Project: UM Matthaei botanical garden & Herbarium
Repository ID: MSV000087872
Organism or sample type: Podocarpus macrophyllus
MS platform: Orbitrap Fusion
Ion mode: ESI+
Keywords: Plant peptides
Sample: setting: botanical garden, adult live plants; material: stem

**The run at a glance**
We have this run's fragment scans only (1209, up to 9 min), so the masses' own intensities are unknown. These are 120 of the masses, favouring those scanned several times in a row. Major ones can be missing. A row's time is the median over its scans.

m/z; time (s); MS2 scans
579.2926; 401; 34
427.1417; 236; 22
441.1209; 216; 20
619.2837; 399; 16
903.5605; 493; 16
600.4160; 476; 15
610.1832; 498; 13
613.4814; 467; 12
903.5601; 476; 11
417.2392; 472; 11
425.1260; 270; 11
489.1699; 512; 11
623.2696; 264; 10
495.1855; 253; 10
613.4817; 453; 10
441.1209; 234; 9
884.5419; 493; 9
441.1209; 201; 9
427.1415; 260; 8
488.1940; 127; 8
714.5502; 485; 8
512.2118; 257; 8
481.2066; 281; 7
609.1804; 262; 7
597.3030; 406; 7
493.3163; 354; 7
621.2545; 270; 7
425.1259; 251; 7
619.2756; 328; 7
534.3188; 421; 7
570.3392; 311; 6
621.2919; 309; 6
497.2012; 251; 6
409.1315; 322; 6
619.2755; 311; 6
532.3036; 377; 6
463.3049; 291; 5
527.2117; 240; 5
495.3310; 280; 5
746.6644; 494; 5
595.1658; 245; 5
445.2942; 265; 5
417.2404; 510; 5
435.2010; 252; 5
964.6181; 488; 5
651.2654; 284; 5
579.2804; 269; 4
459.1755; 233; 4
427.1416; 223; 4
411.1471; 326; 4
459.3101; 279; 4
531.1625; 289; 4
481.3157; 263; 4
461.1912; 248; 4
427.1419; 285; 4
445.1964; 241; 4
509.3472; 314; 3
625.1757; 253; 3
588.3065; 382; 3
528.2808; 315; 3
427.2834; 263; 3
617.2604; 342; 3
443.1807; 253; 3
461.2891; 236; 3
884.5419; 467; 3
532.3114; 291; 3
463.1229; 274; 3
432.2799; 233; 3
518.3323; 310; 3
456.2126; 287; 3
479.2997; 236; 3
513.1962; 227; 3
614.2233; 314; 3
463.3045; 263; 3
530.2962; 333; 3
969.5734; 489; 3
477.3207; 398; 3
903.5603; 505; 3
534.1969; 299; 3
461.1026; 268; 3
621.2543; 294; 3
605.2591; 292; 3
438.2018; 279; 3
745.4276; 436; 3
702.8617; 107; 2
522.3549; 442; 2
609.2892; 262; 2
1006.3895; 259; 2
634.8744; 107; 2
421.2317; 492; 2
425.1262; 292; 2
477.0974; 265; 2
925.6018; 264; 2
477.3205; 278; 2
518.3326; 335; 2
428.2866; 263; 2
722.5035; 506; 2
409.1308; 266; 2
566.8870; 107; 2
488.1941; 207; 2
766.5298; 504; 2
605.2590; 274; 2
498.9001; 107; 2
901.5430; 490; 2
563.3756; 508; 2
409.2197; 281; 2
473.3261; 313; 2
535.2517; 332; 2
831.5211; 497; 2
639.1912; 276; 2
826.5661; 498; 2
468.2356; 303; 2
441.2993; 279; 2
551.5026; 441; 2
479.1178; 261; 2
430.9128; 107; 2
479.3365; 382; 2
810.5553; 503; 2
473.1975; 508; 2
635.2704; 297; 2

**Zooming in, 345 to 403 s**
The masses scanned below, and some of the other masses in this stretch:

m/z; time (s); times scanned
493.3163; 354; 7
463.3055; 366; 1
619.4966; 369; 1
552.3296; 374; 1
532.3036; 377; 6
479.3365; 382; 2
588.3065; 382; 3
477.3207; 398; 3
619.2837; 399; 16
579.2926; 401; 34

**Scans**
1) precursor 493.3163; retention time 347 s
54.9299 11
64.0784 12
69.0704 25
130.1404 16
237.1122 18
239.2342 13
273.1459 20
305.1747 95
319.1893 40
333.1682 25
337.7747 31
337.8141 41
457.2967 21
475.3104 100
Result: Precursor loses 2 H2O to 457.2967. Small ions: 69.0704 C5H9+. Formula: undetermined. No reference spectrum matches.

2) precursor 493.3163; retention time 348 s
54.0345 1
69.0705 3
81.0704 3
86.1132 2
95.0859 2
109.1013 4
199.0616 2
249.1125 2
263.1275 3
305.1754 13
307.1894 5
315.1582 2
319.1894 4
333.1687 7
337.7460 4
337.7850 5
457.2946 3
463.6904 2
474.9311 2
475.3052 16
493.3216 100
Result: Small ions: 109.1013 C8H13+, 95.0859 C7H11+, 81.0704 C6H9+. Formula: undetermined. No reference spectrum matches.

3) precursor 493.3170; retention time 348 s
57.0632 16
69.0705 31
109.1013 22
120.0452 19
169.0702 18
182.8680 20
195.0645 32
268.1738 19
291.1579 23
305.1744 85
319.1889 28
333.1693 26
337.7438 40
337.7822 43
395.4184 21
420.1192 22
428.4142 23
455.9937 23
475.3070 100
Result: Precursor loses H2O to 475.3070. Small ions: 109.1013 C8H13+, 69.0705 C5H9+. Formula: undetermined. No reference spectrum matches.

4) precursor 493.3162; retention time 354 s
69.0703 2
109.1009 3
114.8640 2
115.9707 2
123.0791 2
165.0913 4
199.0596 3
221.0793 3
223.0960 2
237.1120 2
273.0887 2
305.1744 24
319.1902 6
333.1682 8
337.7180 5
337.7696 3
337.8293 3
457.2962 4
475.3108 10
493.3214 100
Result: Precursor loses 2 H2O to 457.2962. Small ions: 165.0913 C10H13O2+, 109.1009 C8H13+, 69.0703 C5H9+. Formula: undetermined. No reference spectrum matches.

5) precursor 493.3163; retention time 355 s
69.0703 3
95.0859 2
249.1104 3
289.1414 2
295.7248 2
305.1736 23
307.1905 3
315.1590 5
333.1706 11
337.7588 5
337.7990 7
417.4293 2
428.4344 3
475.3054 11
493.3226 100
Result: Small ions: 95.0859 C7H11+, 69.0703 C5H9+. Formula: undetermined. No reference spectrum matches.

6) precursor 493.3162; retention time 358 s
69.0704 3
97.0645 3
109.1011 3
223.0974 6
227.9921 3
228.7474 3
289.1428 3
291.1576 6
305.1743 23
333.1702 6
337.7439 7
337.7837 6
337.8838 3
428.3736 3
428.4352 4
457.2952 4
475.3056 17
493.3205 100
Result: Precursor loses H2O to 475.3056, 2 H2O to 457.2952. Ranked ion formulas (unconfirmed): C28H45O7+ 0.82. Under C28H45O7+: fragment formulas: 475.3056 C28H43O6+, 457.2952 C28H41O5+, 333.1702 C19H25O5+, 305.1743 C18H25O4+, 289.1428 C17H21O4+, 223.0974 C12H15O4+, 109.1011 C8H13+, 97.0645 C6H9O+, 69.0704 C5H9+. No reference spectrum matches.

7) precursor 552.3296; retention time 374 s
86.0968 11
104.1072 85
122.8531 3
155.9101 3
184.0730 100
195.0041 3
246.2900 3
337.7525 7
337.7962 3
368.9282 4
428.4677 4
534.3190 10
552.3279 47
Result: A weak lead: LPC 18:2;O2, C26H50NO9P, [M+H]+.
Peaks: 552.3279: C26H51NO9P+ (precursor); 534.3190: C26H49NO8P+ (H2O lost); 184.0730: C5H15NO4P+; 104.1072: C5H14NO+; 86.0968: C5H12N+

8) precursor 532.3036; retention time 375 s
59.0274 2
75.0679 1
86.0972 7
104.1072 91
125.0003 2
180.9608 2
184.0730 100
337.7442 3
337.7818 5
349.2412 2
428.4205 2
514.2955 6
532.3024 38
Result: Likely the lipid PC 18:3 (C26H46NO8P, [M+H]+).
Peaks: 532.3024: C26H47NO8P+ (precursor); 184.0730: C5H15NO4P+; 104.1072: C5H14NO+; 86.0972: C5H12N+

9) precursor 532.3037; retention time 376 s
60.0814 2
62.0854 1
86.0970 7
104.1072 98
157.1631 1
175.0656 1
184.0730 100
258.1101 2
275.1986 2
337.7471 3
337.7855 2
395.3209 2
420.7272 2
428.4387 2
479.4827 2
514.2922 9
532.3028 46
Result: Likely the lipid PC 18:3 (C26H46NO8P, [M+H]+).
Peaks: 532.3028: C26H47NO8P+ (precursor); 514.2922: C26H45NO7P+ (H2O lost); 184.0730: C5H15NO4P+; 104.1072: C5H14NO+; 86.0970: C5H12N+

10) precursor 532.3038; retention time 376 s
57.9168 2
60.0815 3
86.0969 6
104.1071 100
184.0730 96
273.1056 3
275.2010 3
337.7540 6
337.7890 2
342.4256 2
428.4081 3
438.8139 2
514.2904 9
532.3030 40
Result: Likely the lipid PC 18:3 (C26H46NO8P, [M+H]+).
Peaks: 532.3030: C26H47NO8P+ (precursor); 184.0730: C5H15NO4P+; 104.1071: C5H14NO+; 86.0969: C5H12N+

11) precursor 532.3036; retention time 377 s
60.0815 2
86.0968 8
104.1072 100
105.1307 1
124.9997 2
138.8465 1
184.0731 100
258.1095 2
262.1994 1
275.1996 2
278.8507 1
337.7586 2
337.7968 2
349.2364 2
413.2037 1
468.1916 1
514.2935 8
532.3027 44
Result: Likely the lipid PC 18:3 (C26H46NO8P, [M+H]+).
Peaks: 532.3027: C26H47NO8P+ (precursor); 514.2935: C26H45NO7P+ (H2O lost); 184.0731: C5H15NO4P+; 104.1072: C5H14NO+; 86.0968: C5H12N+

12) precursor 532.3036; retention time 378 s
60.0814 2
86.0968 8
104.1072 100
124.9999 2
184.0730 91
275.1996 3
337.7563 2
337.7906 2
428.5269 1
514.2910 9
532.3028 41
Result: Likely the lipid PC 18:3 (C26H46NO8P, [M+H]+).
Peaks: 532.3028: C26H47NO8P+ (precursor); 184.0730: C5H15NO4P+; 104.1072: C5H14NO+; 86.0968: C5H12N+

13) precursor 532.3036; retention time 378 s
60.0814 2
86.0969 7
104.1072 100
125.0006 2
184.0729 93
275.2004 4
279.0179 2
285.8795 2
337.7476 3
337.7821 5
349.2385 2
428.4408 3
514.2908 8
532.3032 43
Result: Likely the lipid PC 18:3 (C26H46NO8P, [M+H]+).
Peaks: 532.3032: C26H47NO8P+ (precursor); 184.0729: C5H15NO4P+; 104.1072: C5H14NO+; 86.0969: C5H12N+

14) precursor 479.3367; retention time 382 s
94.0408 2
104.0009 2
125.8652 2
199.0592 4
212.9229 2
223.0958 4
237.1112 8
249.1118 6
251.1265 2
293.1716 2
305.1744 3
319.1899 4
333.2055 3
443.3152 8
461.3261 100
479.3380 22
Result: C28H47O6+; most likely C28H46O6 as [M+H]+. No structure assigned.
Peaks: 479.3380: C28H47O6+ (precursor); 461.3261: C28H45O5+ (H2O lost); 443.3152: C28H43O4+ (2 H2O lost); 249.1118: C14H17O4+; 223.0958: C12H15O4+

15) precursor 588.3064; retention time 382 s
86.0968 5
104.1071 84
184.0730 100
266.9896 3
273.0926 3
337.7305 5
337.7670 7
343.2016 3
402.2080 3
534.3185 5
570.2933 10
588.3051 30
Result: Small ions: 104.1071 C5H14NO+, 86.0968 C5H12N+. Often a marker: 104.1071 (choline); isomers are possible. Formula: undetermined. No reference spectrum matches.

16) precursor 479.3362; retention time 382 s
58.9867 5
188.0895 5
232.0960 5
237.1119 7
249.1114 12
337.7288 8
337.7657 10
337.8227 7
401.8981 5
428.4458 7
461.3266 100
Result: Ion formula probably C28H47O6+. A better scan would help confirm this.
Peaks: 461.3266: C28H45O5+ (H2O lost); 249.1114: C14H17O4+; 237.1119: C13H17O4+

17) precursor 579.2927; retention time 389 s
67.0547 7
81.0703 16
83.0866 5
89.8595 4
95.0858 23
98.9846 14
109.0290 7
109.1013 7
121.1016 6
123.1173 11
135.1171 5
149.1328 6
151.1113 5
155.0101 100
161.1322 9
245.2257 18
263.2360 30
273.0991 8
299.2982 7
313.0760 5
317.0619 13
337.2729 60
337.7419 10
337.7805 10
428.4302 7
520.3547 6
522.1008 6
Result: Ion formula probably C27H48O11P+. Class: Glycerophospholipids.
Peaks: 245.2257: C18H29+; 161.1322: C12H17+; 155.0101: C3H8O5P+; 151.1113: C10H15O+; 149.1328: C11H17+; 135.1171: C10H15+; 123.1173: C9H15+; 121.1016: C9H13+; 109.1013: C8H13+; 109.0290: C6H5O2+; 98.9846: H4O4P+; 95.0858: C7H11+; 83.0866: C6H11+; 81.0703: C6H9+; 67.0547: C5H7+

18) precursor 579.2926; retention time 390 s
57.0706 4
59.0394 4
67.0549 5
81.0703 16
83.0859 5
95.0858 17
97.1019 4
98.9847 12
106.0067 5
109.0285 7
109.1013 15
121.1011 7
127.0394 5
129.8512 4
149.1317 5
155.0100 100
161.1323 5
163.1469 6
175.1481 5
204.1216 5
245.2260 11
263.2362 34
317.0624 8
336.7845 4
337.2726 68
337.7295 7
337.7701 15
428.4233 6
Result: Ion formula probably C27H48O11P+. Class: Glycerophospholipids.
Peaks: 317.0624: C9H18O10P+; 263.2362: C18H31O+; 245.2260: C18H29+; 175.1481: C13H19+; 161.1323: C12H17+; 155.0100: C3H8O5P+; 149.1317: C11H17+; 127.0394: C6H7O3+; 121.1011: C9H13+; 109.1013: C8H13+; 109.0285: C6H5O2+; 98.9847: H4O4P+; 97.1019: C7H13+; 95.0858: C7H11+; 83.0859: C6H11+; 81.0703: C6H9+; 67.0549: C5H7+

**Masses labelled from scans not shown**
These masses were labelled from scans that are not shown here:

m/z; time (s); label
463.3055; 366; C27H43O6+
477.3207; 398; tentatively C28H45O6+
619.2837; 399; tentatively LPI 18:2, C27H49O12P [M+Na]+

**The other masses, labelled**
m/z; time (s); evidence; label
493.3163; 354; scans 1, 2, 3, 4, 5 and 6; no label
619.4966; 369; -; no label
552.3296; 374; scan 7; tentatively LPC 18:2;O2, C26H50NO9P [M+H]+
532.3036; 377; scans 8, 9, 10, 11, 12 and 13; likely PC 18:3, C26H46NO8P [M+H]+
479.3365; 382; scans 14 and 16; probably C28H46O6 [M+H]+
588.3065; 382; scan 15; no label
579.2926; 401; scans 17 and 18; tentatively C27H48O11P+